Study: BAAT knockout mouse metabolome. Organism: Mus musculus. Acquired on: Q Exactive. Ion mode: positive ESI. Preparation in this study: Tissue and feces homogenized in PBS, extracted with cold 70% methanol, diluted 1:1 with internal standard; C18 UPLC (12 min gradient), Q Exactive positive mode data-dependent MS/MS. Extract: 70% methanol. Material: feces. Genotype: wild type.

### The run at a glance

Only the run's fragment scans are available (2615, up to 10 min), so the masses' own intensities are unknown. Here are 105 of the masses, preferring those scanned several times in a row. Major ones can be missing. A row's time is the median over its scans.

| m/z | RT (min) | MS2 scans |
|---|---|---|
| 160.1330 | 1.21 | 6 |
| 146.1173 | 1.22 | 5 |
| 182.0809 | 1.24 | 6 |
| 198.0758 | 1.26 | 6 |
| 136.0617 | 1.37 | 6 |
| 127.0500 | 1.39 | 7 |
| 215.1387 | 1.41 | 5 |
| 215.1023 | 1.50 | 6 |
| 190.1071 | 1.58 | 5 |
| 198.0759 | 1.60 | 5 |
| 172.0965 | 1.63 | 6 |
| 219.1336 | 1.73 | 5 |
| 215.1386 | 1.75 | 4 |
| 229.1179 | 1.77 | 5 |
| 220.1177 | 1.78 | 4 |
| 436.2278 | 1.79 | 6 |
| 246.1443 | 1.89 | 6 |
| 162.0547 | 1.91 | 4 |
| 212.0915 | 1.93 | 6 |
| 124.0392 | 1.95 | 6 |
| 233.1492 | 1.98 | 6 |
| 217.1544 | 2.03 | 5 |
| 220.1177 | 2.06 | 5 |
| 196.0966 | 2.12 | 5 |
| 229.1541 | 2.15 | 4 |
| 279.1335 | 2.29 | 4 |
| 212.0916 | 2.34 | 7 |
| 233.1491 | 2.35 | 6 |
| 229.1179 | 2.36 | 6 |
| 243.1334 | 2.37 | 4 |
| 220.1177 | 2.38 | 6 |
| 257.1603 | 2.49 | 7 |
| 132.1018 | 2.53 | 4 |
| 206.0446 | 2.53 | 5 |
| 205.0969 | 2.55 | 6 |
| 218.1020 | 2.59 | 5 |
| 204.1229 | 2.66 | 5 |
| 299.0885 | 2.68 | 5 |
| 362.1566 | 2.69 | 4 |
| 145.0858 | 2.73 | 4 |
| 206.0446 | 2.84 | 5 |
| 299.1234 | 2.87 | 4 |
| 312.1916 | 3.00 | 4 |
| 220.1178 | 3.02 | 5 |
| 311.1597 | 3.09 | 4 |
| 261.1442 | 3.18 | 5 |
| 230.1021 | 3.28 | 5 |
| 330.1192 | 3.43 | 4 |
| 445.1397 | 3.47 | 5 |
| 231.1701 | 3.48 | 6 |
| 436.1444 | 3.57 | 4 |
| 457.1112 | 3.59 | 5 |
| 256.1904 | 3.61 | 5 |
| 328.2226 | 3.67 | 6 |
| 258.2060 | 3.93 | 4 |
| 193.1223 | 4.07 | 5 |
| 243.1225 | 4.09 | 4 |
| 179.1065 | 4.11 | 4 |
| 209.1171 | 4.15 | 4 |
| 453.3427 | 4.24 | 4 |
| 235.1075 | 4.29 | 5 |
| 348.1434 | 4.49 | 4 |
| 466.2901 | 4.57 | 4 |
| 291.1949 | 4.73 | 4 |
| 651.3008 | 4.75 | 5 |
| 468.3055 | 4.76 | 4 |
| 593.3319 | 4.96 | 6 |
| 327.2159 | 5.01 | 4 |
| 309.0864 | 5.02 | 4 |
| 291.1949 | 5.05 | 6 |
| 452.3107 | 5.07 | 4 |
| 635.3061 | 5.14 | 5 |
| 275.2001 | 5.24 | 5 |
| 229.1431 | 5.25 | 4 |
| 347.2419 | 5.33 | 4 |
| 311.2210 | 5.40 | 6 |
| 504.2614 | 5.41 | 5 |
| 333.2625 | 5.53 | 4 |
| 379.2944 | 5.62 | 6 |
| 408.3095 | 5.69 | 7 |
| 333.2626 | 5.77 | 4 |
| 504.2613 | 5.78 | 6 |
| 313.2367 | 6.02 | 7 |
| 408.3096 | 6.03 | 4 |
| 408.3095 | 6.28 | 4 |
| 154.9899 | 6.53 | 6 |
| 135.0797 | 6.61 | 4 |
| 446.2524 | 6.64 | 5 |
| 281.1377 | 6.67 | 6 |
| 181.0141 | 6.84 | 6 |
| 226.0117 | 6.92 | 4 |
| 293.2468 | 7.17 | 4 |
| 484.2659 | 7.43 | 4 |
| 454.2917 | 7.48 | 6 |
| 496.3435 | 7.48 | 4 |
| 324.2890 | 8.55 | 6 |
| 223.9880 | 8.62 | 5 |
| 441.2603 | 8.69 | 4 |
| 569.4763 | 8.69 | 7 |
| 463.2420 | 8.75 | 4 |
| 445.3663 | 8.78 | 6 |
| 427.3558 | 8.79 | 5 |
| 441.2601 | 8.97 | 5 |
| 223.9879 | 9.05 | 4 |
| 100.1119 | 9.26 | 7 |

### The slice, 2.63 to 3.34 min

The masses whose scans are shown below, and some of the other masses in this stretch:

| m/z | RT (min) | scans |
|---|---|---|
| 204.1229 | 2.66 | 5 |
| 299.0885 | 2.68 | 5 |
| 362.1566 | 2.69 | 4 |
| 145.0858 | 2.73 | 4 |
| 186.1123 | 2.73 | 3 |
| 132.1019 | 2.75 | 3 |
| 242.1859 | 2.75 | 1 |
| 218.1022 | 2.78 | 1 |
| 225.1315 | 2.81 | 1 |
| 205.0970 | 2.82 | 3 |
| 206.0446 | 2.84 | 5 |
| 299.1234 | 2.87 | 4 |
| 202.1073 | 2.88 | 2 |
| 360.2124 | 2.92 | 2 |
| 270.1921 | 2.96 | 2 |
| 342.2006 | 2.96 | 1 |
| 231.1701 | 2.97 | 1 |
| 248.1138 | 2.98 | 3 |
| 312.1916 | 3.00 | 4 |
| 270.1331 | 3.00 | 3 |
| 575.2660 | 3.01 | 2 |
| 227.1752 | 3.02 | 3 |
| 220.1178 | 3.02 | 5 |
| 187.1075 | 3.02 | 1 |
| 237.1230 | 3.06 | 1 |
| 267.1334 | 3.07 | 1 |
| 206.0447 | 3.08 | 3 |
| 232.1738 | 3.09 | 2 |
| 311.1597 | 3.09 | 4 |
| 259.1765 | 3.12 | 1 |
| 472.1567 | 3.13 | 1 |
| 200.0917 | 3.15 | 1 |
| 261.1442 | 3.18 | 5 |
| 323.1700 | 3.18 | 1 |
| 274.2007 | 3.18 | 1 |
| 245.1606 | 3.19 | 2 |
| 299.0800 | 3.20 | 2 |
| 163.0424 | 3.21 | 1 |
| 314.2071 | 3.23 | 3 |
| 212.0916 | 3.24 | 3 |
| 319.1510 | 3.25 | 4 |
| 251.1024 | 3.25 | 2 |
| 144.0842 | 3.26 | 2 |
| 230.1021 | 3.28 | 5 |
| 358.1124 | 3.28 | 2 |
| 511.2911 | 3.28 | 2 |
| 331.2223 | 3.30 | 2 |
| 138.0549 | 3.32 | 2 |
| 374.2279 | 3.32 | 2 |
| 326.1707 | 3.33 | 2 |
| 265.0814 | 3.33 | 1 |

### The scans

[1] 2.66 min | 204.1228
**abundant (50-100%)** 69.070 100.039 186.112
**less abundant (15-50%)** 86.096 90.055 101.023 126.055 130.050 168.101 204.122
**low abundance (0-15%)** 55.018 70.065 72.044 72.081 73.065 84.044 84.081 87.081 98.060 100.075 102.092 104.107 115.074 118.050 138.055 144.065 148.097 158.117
Ion formula C9H18NO4+; adduct and structure open. Estimated probability 1.00.
Peak assignments: 55.018: C3H3O+ (loss of C6H15NO3) | 69.070: C5H9+ (loss of C4H9NO4) | 70.065: C4H8N+ (loss of C5H10O4) | 72.044: C3H6NO+ (loss of C6H12O3) | 72.081: C4H10N+ (loss of C5H8O4) | 73.065: C4H9O+ (loss of C5H9NO3) | 84.044: C4H6NO+ (loss of C5H12O3) | 84.081: C5H10N+ (loss of C4H8O4) | 86.096: C5H12N+ (loss of C4H6O4) | 87.081: C5H11O+ (loss of C4H7NO3) | 90.055: C3H8NO2+ (loss of C6H10O2) | 98.060: C5H8NO+ (loss of C4H10O3) | 100.039: C4H6NO2+ (loss of C5H12O2) | 100.075: C5H10NO+ (loss of C4H8O3) | 101.023: C4H5O3+ (loss of C5H13NO) | 102.092: C5H12NO+ (loss of C4H6O3) | 104.107: C5H14NO+ (loss of C4H4O3) | 115.074: C6H11O2+ (loss of C3H7NO2) | 118.050: C4H8NO3+ (loss of C5H10O) | 126.055: C6H8NO2+ | 130.050: C5H8NO3+ (loss of C4H10O) | 138.055: C7H8NO2+ | 144.065: C6H10NO3+ (loss of C3H8O) | 148.097: C6H14NO3+ (loss of C3H4O) | 158.117: C8H16NO2+ (loss of CH2O2) | 168.101: C9H14NO2+ (loss of 2 H2O) | 186.112: C9H16NO3+ (loss of H2O) | 204.122: precursor

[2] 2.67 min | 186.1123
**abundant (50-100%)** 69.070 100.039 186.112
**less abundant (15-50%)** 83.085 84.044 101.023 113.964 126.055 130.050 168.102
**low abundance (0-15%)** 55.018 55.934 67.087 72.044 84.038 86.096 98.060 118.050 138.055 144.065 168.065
Ion formula C9H16NO3+; adduct and structure open. Estimated probability 0.99.
Peak assignments: 55.018: C3H3O+ (loss of C6H13NO2) | 69.070: C5H9+ (loss of C4H7NO3) | 72.044: C3H6NO+ (loss of C6H10O2) | 83.085: C6H11+ (loss of C3H5NO3) | 84.044: C4H6NO+ (loss of C5H10O2) | 86.096: C5H12N+ (loss of C4H4O3) | 98.060: C5H8NO+ (loss of C4H8O2) | 100.039: C4H6NO2+ (loss of C5H10O) | 101.023: C4H5O3+ (loss of C5H11N) | 118.050: C4H8NO3+ (loss of C5H8) | 126.055: C6H8NO2+ (loss of C3H8O) | 130.050: C5H8NO3+ (loss of C4H8) | 138.055: C7H8NO2+ | 144.065: C6H10NO3+ (loss of C3H6) | 168.102: C9H14NO2+ (loss of H2O) | 186.112: precursor

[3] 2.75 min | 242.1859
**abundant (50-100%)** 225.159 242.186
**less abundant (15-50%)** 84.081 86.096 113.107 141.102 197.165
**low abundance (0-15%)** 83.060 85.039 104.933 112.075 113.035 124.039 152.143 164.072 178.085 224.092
C12H24N3O2+; most likely C12H23N3O2 as [M+H]+. No structure assigned. Estimated probability 0.73.
Ranked candidates for C12H23N3O2 [M+H]+: 3-(4-aminobutyl)-6-(2-methylpropyl)piperazine-2,5-dione, CC(C)CC1NC(=O)C(CCCCN)NC1=O 34% | 3-(4-aminobutyl)-6-[(2S)-butan-2-yl]piperazine-2,5-dione, CCC(C)C1NC(=O)C(CCCCN)NC1=O (in silico) 12% | something else 54%
Peak assignments: 83.060: C4H7N2+ (loss of C8H17NO2) | 84.081: C5H10N+ (loss of C7H14N2O2) | 85.039: C3H5N2O+ (loss of C9H19NO) | 86.096: C5H12N+ (loss of C7H12N2O2) | 112.075: C6H10NO+ (loss of C6H14N2O) | 113.035: C4H5N2O2+ (loss of C8H19N) | 113.107: C6H13N2+ (loss of C6H11NO2) | 124.039: C6H6NO2+ | 141.102: C7H13N2O+ (loss of C5H11NO) | 152.143: C10H18N+ (loss of C2H6N2O2) | 197.165: C11H21N2O+ (loss of CH3NO) | 225.159: C12H21N2O2+ (loss of NH3) | 242.186: precursor

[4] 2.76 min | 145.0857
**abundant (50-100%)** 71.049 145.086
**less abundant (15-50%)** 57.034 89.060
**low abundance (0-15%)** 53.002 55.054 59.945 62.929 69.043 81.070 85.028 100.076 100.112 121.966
Ion formula C7H13O3+; adduct and structure open. Estimated probability 1.00.
Peak assignments: 57.034: C3H5O+ (loss of C4H8O2) | 71.049: C4H7O+ (loss of C3H6O2) | 89.060: C4H9O2+ (loss of C3H4O) | 145.086: precursor

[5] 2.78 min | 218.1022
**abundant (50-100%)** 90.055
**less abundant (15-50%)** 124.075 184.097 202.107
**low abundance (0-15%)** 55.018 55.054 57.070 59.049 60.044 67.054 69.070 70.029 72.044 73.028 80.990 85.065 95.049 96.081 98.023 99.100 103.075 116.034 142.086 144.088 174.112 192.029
Ion formula C9H16NO5+; adduct and structure open. A better scan would help confirm this. Estimated probability 0.95.
Peak assignments: 57.070: C4H9+ (loss of C5H7NO5) | 59.049: C3H7O+ (loss of C6H9NO4) | 60.044: C2H6NO+ (loss of C7H10O4) | 67.054: C5H7+ (loss of C4H9NO5) | 69.070: C5H9+ (loss of C4H7NO5) | 70.029: C3H4NO+ (loss of C6H12O4) | 72.044: C3H6NO+ (loss of C6H10O4) | 73.028: C3H5O2+ (loss of C6H11NO3) | 85.065: C5H9O+ (loss of C4H7NO4) | 90.055: C3H8NO2+ (loss of C6H8O3) | 95.049: C6H7O+ (loss of C3H9NO4) | 98.023: C4H4NO2+ (loss of C5H12O3) | 103.075: C5H11O2+ (loss of C4H5NO3) | 116.034: C4H6NO3+ (loss of C5H10O2) | 124.075: C7H10NO+ (loss of C2H6O4) | 142.086: C7H12NO2+ (loss of C2H4O3)

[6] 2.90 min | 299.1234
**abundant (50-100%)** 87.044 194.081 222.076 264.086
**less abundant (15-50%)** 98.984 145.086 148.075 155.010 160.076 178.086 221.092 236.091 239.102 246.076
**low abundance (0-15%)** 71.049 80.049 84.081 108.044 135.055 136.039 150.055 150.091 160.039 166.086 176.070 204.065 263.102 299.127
Ion formula C13H19N2O6+; adduct and structure open. Estimated probability 0.94.
Peak assignments: 71.049: C4H7O+ | 80.049: C5H6N+ | 84.081: C5H10N+ | 87.044: C4H7O2+ | 108.044: C6H6NO+ (loss of C7H13NO5) | 135.055: C7H7N2O+ (loss of C6H12O5) | 136.039: C7H6NO2+ (loss of C6H13NO4) | 145.086: C7H13O3+ (loss of C6H6N2O3) | 148.075: C9H10NO+ (loss of C4H9NO5) | 150.055: C8H8NO2+ (loss of C5H11NO4) | 150.091: C9H12NO+ (loss of C4H7NO5) | 160.039: C9H6NO2+ | 160.076: C10H10NO+ (loss of C3H9NO5) | 166.086: C9H12NO2+ (loss of C4H7NO4) | 176.070: C10H10NO2+ (loss of C3H9NO4) | 178.086: C10H12NO2+ (loss of C3H7NO4) | 194.081: C10H12NO3+ (loss of C3H7NO3) | 204.065: C11H10NO3+ | 221.092: C11H13N2O3+ (loss of C2H6O3) | 222.076: C11H12NO4+ (loss of C2H7NO2) | 236.091: C12H14NO4+ (loss of CH5NO2) | 239.102: C11H15N2O4+ (loss of C2H4O2) | 246.076: C13H12NO4+ (loss of 2 H2O + NH3) | 263.102: C13H15N2O4+ (loss of 2 H2O) | 264.086: C13H14NO5+ (loss of H2O + NH3)

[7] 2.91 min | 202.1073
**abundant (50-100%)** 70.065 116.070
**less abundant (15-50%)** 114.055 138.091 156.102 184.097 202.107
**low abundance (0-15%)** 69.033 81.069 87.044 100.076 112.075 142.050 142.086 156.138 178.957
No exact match. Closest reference: 3-hydroxypentanoyl proline, CCC(O)CC(=O)N1CCCC1C(=O)O ([M+H]+ 216.1230), shifted by -14.0157 (-CH2). So [M+H]+ of C9H15NO4. Most simply one CH2 fewer (demethylated form or lower homolog), position undetermined. The formula is firmer than the structure.
Peak assignments: 69.033: C4H5O+ (loss of C5H11NO3) | 70.065: C4H8N+ (loss of C5H8O4) | 87.044: C4H7O2+ (loss of C5H9NO2) | 112.075: C6H10NO+ (loss of C3H6O3) | 114.055: C5H8NO2+ (loss of C4H8O2) | 116.070: C5H10NO2+ (loss of C4H6O2) | 138.091: C8H12NO+ (loss of CH2O2 + H2O) | 142.086: C7H12NO2+ (loss of C2H4O2) | 156.102: C8H14NO2+ (loss of CH2O2) | 184.097: C9H14NO3+ (loss of H2O) | 202.107: precursor

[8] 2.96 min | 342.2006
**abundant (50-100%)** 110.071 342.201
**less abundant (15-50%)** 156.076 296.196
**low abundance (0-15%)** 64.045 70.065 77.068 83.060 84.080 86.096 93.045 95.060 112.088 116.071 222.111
C16H28N3O5+; most likely C16H27N3O5 as [M+H]+. No structure assigned. Estimated probability 0.88. Likely class: Carboxylic acids and derivatives.
Ranked candidates for C16H27N3O5 [M+H]+: O=C(CC(O)CCCCCCCO)NC(Cc1cnc[nH]1)C(=O)O (in silico) 16% | something else 84%
Peak assignments: 70.065: C4H8N+ | 83.060: C4H7N2+ | 84.080: C5H10N+ | 93.045: C5H5N2+ | 95.060: C5H7N2+ | 110.071: C5H8N3+ | 116.071: C5H10NO2+ | 156.076: C6H10N3O2+ (loss of C10H18O3) | 222.111: C12H16NO3+ (loss of C4H12N2O2) | 296.196: C15H26N3O3+ (loss of CH2O2) | 342.201: precursor

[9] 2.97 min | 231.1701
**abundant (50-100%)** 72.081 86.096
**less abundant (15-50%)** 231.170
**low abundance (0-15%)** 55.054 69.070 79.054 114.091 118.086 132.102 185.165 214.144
[M+H]+ of ValylIsoleucine (C11H22N2O3); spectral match. CCC(C)C(NC(=O)C(N)C(C)C)C(=O)O No standard was run, so an isomer is possible.
Peak assignments: 55.054: C4H7+ (loss of C7H16N2O3) | 72.081: C4H10N+ (loss of C7H13NO3) | 86.096: C5H12N+ (loss of C6H11NO3) | 132.102: C6H14NO2+ (loss of C5H9NO) | 185.165: C10H21N2O+ (loss of CH2O2) | 231.170: precursor

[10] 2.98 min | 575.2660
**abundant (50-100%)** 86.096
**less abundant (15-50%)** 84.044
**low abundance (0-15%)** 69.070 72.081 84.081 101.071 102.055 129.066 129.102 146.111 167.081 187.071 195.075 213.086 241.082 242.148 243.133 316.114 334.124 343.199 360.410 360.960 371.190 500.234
C23H39N6O11+; most likely C23H38N6O11 as [M+H]+. No structure assigned. Estimated probability 0.98. Likely class: Polypeptides.
Peak assignments: 69.070: C5H9+ | 72.081: C4H10N+ | 84.044: C4H6NO+ | 84.081: C5H10N+ | 86.096: C5H12N+ | 101.071: C4H9N2O+ | 102.055: C4H8NO2+ | 129.066: C5H9N2O2+ | 243.133: C11H19N2O4+ | 316.114: C12H18N3O7+ | 334.124: C12H20N3O8+

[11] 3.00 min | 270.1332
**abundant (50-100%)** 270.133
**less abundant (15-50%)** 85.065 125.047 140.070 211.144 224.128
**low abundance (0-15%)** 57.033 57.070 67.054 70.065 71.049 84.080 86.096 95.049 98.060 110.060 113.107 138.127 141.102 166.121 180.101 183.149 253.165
C13H20NO5+; most likely C13H19NO5 as [M+H]+. No structure assigned. A better scan would help confirm this. Estimated probability 0.86.
Peak assignments: 57.070: C4H9+ | 67.054: C5H7+ | 70.065: C4H8N+ | 71.049: C4H7O+ (loss of C9H13NO4) | 85.065: C5H9O+ (loss of C8H11NO4) | 86.096: C5H12N+ (loss of C8H8O5) | 95.049: C6H7O+ (loss of C7H13NO4) | 98.060: C5H8NO+ (loss of C8H12O4) | 125.047: C6H7NO2+• | 140.070: C7H10NO2+ (loss of C6H10O3) | 224.128: C12H18NO3+ (loss of CH2O2) | 270.133: precursor

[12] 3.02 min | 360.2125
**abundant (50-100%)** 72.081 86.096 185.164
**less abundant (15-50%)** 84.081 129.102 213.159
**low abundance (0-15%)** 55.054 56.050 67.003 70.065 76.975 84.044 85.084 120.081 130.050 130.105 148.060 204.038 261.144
C16H30N3O6+; most likely C16H29N3O6 as [M+H]+. No structure assigned. Estimated probability 0.95. Likely class: Polypeptides.
Ranked candidates for C16H29N3O6 [M+H]+: Ile-Val-Glu, CCC(C)C(N)C(=O)NC(C(=O)NC(CCC(=O)O)C(=O)O)C(C)C 48% | Leu-Val-Glu, CC(C)CC(N)C(=O)NC(C(=O)NC(CCC(=O)O)C(=O)O)C(C)C 6% | Val-Ile-Glu, CCC(C)C(NC(=O)C(N)C(C)C)C(=O)NC(CCC(=O)O)C(=O)O 4% | something else 42%
Peak assignments: 55.054: C4H7+ | 56.050: C3H6N+ | 70.065: C4H8N+ | 72.081: C4H10N+ | 84.081: C5H10N+ | 86.096: C5H12N+ | 129.102: C6H13N2O+ | 148.060: C5H10NO4+ | 185.164: C10H21N2O+ (loss of C6H9NO5) | 213.159: C11H21N2O2+ (loss of C5H9NO4) | 261.144: C11H21N2O5+ (loss of C5H9NO)

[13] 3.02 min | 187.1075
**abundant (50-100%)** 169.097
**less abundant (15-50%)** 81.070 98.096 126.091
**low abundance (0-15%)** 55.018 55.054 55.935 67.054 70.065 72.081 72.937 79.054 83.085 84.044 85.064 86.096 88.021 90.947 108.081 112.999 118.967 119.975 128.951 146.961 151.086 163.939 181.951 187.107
C8H15N2O3+; most likely C8H14N2O3 as [M+H]+. No structure assigned. Estimated probability 0.91.
Ranked candidates for C8H14N2O3 [M+H]+: 4-(5-methyl-2-oxoimidazolidin-4-yl)butanoic acid, CC1NC(=O)NC1CCCC(=O)O 35% | 5-(2-oxoimidazolidin-4-yl)pentanoic acid, O=C(O)CCCCC1CNC(=O)N1 4% | something else 61%
Peak assignments: 55.018: C3H3O+ (loss of C5H12N2O2) | 55.054: C4H7+ (loss of C4H8N2O3) | 70.065: C4H8N+ (loss of C4H7NO3) | 72.081: C4H10N+ (loss of C4H5NO3) | 81.070: C6H9+ (loss of C2H6N2O3) | 83.085: C6H11+ (loss of C2H4N2O3) | 85.064: C5H9O+ (loss of C3H6N2O2) | 86.096: C5H12N+ (loss of C3H3NO3) | 98.096: C6H12N+ (loss of C2H3NO3) | 126.091: C7H12NO+ (loss of CH3NO2) | 151.086: C8H11N2O+ (loss of 2 H2O) | 169.097: C8H13N2O2+ (loss of H2O) | 187.107: precursor

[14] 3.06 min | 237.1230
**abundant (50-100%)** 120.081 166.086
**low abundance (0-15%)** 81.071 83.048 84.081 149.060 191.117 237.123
C12H17N2O3+; most likely C12H16N2O3 as [M+H]+. No structure assigned. Estimated probability 0.99.
Ranked candidates for C12H16N2O3 [M+H]+: Ala-phe, CC(N)C(=O)NC(Cc1ccccc1)C(=O)O 30% | something else 70%
Peak assignments: 81.071: C6H9+ (loss of C6H8N2O3) | 83.048: C5H7O+ (loss of C7H10N2O2) | 84.081: C5H10N+ (loss of C7H7NO3) | 120.081: C8H10N+ (loss of C4H7NO3) | 149.060: C9H9O2+ (loss of C3H8N2O) | 166.086: C9H12NO2+ (loss of C3H5NO) | 191.117: C11H15N2O+ (loss of CH2O2) | 237.123: precursor

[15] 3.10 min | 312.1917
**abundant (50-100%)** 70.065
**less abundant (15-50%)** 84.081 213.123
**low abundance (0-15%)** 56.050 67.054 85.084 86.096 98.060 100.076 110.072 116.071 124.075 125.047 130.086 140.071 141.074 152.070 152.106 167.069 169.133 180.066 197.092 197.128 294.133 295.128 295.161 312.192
C15H26N3O4+; most likely C15H25N3O4 as [M+H]+. No structure assigned. Estimated probability 0.96.
Ranked candidates for C15H25N3O4 [M+H]+: NCCCCC(=O)N1CCCC1C(=O)N1CCCC1C(=O)O (in silico) 16% | Val-pro-pro, CC(C)C(N)C(=O)N1CCCC1C(=O)N1CCCC1C(=O)O 8% | something else 76%
Peak assignments: 70.065: C4H8N+ | 84.081: C5H10N+ | 86.096: C5H12N+ | 116.071: C5H10NO2+ (loss of C10H16N2O2) | 124.075: C7H10NO+ (loss of C8H16N2O3) | 140.071: C7H10NO2+ (loss of C8H16N2O2) | 169.133: C9H17N2O+ (loss of C6H9NO3) | 197.128: C10H17N2O2+ (loss of C5H9NO2) | 213.123: C10H17N2O3+ (loss of C5H9NO) | 312.192: precursor

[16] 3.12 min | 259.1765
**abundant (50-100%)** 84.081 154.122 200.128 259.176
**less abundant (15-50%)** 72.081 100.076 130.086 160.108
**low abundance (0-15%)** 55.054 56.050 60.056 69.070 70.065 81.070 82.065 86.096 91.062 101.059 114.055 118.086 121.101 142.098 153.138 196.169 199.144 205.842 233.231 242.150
C11H23N4O3+; most likely C11H22N4O3 as [M+H]+. No structure assigned. Estimated probability 0.96.
Ranked candidates for C11H22N4O3 [M+H]+: CC(C)C(NC(=O)CCCCNC(=N)N)C(=O)O (in silico) 18% | 5-[5-(diaminomethylideneamino)pentanoylamino]pentanoic acid, NC(N)=NCCCCC(=O)NCCCCC(=O)O 4% | something else 78%
Peak assignments: 55.054: C4H7+ | 56.050: C3H6N+ | 69.070: C5H9+ (loss of C6H14N4O3) | 70.065: C4H8N+ (loss of C7H15N3O3) | 72.081: C4H10N+ (loss of C7H13N3O3) | 81.070: C6H9+ (loss of C5H14N4O3) | 82.065: C5H8N+ (loss of C6H15N3O3) | 84.081: C5H10N+ (loss of C6H13N3O3) | 86.096: C5H12N+ (loss of C6H11N3O3) | 100.076: C5H10NO+ (loss of C6H13N3O2) | 101.059: C5H9O2+ (loss of C6H14N4O) | 114.055: C5H8NO2+ (loss of C6H15N3O) | 118.086: C5H12NO2+ (loss of C6H11N3O) | 121.101: C9H13+ (loss of C2H10N4O3) | 130.086: C6H12NO2+ (loss of C5H11N3O) | 142.098: C6H12N3O+ (loss of C5H11NO2) | 153.138: C9H17N2+ (loss of C2H6N2O3) | 154.122: C9H16NO+ (loss of C2H7N3O2) | 160.108: C6H14N3O2+ (loss of C5H9NO) | 199.144: C10H19N2O2+ (loss of CH4N2O) | 200.128: C10H18NO3+ (loss of CH5N3) | 242.150: C11H20N3O3+ (loss of NH3) | 259.176: precursor

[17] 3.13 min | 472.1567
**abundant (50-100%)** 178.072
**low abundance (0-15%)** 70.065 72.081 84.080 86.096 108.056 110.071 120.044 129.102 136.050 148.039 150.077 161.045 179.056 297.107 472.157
Tentatively 10-Formyldihydrofolate, Nc1nc2c(c(=O)[nH]1)N=C(CN(C=O)c1ccc(C(=O)NC(CCC(=O)O)C(=O)O)cc1)CN2 (C20H21N7O7, [M+H]+). Estimated probability 0.67. Likely class: Carboxylic acids and derivatives.
Ranked candidates for C20H21N7O7 [M+H]+: 10-Formyldihydrofolate, Nc1nc2c(c(=O)[nH]1)N=C(CN(C=O)c1ccc(C(=O)NC(CCC(=O)O)C(=O)O)cc1)CN2 67% | Nc1nc2c(c(=O)[nH]1)N=C(CNc1ccc(C(=O)NC(CCC(=O)OC=O)C(=O)O)cc1)CN2 7% | Nc1nc2c(c(=O)[nH]1)N(C=O)C(CNc1ccc(C(=O)NC(CCC(=O)O)C(=O)O)cc1)C=N2 5% | Nc1nc2c(c(=O)[nH]1)N=C(CNc1ccc(C(=O)N(C=O)C(CCC(=O)O)C(=O)O)cc1)CN2 4% | something else 17%
Peak assignments: 70.065: C4H8N+ | 72.081: C4H10N+ | 84.080: C5H10N+ | 86.096: C5H12N+ | 110.071: C5H8N3+ | 120.044: C7H6NO+ | 178.072: C7H8N5O+ | 179.056: C7H7N4O2+ | 297.107: C13H17N2O6+ (loss of C7H5N5O) | 472.157: precursor

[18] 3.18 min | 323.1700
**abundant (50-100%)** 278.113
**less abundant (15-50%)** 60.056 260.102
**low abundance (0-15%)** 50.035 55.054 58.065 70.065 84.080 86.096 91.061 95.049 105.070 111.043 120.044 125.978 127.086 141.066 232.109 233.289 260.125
Ion formula C15H23N4O4+; adduct and structure open. Estimated probability 0.99.
Peak assignments: 58.065: C3H8N+ | 70.065: C4H8N+ | 84.080: C5H10N+ | 86.096: C5H12N+ | 95.049: C6H7O+ | 105.070: C8H9+ | 111.043: C6H7O2+ | 120.044: C7H6NO+ | 127.086: C6H11N2O+ (loss of C9H12N2O3) | 141.066: C6H9N2O2+ (loss of C9H14N2O2) | 260.102: C13H14N3O3+ | 278.113: C13H16N3O4+ (loss of C2H7N)

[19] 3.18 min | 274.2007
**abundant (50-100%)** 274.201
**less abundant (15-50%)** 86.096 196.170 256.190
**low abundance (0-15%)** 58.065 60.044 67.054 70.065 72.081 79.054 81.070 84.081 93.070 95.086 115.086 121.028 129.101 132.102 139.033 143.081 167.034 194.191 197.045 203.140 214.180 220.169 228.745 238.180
C14H28NO4+; most likely C14H27NO4 as [M+H]+. No structure assigned. Estimated probability 0.85.
Peak assignments: 58.065: C3H8N+ | 60.044: C2H6NO+ | 67.054: C5H7+ | 70.065: C4H8N+ | 72.081: C4H10N+ | 79.054: C6H7+ | 81.070: C6H9+ (loss of C8H19NO4) | 84.081: C5H10N+ (loss of C9H18O4) | 86.096: C5H12N+ (loss of C9H16O4) | 93.070: C7H9+ | 95.086: C7H11+ (loss of C7H17NO4) | 121.028: C7H5O2+ | 132.102: C6H14NO2+ (loss of C8H14O2) | 194.191: C13H24N+ (loss of CH4O4) | 196.170: C12H22NO+ (loss of C2H6O3) | 214.180: C12H24NO2+ (loss of C2H4O2) | 220.169: C14H22NO+ (loss of 3 H2O) | 238.180: C14H24NO2+ (loss of 2 H2O) | 256.190: C14H26NO3+ (loss of H2O) | 274.201: precursor

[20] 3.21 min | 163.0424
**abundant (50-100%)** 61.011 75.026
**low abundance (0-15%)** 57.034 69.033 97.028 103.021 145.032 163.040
Tentatively 5-methylsulfanyl-3-oxopentanoic acid, CSCCC(=O)CC(=O)O (C6H10O3S, [M+H]+). Estimated probability 0.56.
Ranked candidates for C6H10O3S [M+H]+: 5-methylsulfanyl-3-oxopentanoic acid, CSCCC(=O)CC(=O)O 56% | 1,2-dihydroxy-5-(methylthio)pent-1-en-3-one, CSCCC(=O)C(O)=CO 13% | something else 31%
Peak assignments: 61.011: C2H5S+ (loss of C4H6O3) | 69.033: C4H5O+ (loss of C2H6O2S) | 75.026: C3H7S+ (loss of C3H4O3) | 97.028: C5H5O2+ | 103.021: C4H7OS+ (loss of C2H4O2) | 145.032: C6H9O2S+ (loss of H2O)

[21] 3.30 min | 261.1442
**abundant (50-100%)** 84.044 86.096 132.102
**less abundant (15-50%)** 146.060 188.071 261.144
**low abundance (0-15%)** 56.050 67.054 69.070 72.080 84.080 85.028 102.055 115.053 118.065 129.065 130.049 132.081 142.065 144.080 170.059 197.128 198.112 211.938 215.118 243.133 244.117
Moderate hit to gamma-Glutamylleucine, CC(C)CC(NC(=O)CCC(N)C(=O)O)C(=O)O; C11H20N2O5 as [M+H]+. The formula is firmer than the structure. Belongs to Organic acids and derivatives / Carboxylic acids and derivatives.
Peak assignments: 56.050: C3H6N+ | 84.044: C4H6NO+ (loss of C7H15NO4) | 86.096: C5H12N+ (loss of C6H9NO5) | 102.055: C4H8NO2+ (loss of C7H13NO3) | 130.049: C5H8NO3+ (loss of C6H13NO2) | 132.102: C6H14NO2+ (loss of C5H7NO3) | 198.112: C10H16NO3+ (loss of CH5NO2) | 243.133: C11H19N2O4+ (loss of H2O) | 244.117: C11H18NO5+ (loss of NH3) | 261.144: precursor

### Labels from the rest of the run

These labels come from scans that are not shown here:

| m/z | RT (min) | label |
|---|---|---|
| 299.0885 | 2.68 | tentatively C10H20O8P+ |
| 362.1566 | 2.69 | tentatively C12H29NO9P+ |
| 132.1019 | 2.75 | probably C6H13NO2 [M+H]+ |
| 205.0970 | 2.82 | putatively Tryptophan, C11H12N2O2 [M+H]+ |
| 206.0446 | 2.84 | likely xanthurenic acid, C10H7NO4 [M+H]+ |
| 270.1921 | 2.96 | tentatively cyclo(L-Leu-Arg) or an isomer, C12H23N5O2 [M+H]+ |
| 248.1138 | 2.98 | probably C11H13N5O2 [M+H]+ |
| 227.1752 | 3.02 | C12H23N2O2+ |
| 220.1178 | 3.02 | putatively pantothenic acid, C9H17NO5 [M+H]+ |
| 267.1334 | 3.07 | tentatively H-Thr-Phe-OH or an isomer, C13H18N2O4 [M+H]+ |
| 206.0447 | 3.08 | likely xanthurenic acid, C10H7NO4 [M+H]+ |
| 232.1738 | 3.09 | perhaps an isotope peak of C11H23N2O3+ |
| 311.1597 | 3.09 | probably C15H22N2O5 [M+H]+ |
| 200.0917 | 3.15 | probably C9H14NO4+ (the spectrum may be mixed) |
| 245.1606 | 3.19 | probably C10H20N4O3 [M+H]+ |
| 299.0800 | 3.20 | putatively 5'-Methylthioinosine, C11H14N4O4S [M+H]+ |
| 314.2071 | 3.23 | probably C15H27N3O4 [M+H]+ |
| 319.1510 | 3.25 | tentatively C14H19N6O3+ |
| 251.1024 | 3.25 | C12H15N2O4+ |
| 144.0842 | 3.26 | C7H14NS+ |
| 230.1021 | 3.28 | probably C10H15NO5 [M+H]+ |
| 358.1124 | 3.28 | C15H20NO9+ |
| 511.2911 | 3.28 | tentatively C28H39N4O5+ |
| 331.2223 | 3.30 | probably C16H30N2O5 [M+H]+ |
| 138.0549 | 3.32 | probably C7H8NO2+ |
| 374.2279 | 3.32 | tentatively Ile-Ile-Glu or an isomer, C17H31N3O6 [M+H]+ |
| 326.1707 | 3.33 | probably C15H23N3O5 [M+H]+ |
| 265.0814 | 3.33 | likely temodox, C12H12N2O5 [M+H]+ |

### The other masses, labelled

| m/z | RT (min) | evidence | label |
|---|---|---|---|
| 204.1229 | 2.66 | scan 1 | C9H18NO4+ |
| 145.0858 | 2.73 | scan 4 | C7H13O3+ |
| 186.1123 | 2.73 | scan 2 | C9H16NO3+ |
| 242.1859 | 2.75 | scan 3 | probably C12H23N3O2 [M+H]+ |
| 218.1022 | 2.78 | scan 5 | probably C9H16NO5+ |
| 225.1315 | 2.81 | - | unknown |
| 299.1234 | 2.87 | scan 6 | C13H19N2O6+ |
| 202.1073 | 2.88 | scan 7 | probably C9H15NO4 [M+H]+ |
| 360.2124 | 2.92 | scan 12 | probably C16H29N3O6 [M+H]+ |
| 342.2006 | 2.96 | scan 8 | probably C16H27N3O5 [M+H]+ |
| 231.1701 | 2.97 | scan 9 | putatively ValylIsoleucine or an isomer, C11H22N2O3 [M+H]+ |
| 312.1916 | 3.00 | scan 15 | probably C15H25N3O4 [M+H]+ |
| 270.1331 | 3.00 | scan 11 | probably C13H19NO5 [M+H]+ |
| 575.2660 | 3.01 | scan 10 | probably C23H38N6O11 [M+H]+ |
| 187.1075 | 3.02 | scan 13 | probably C8H14N2O3 [M+H]+ |
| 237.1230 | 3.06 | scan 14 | probably C12H16N2O3 [M+H]+ |
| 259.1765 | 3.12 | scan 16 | probably C11H22N4O3 [M+H]+ |
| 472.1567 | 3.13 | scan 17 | tentatively 10-Formyldihydrofolate, C20H21N7O7 [M+H]+ |
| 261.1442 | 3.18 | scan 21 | tentatively gamma-Glutamylleucine or an isomer, C11H20N2O5 [M+H]+ |
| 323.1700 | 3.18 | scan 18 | C15H23N4O4+ |
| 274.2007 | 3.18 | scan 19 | probably C14H27NO4 [M+H]+ |
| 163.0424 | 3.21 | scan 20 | tentatively 5-methylsulfanyl-3-oxopentanoic acid, C6H10O3S [M+H]+ |
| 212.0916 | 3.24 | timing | probably [M+H-H2O]+ of the molecule that gives 230.1021 (C10H15NO5) |

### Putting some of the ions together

- At 3.28 min, 2 masses probably come from one molecule, C10H15NO5: 230.1021 [M+H]+ and 212.0916 [M+H-H2O]+.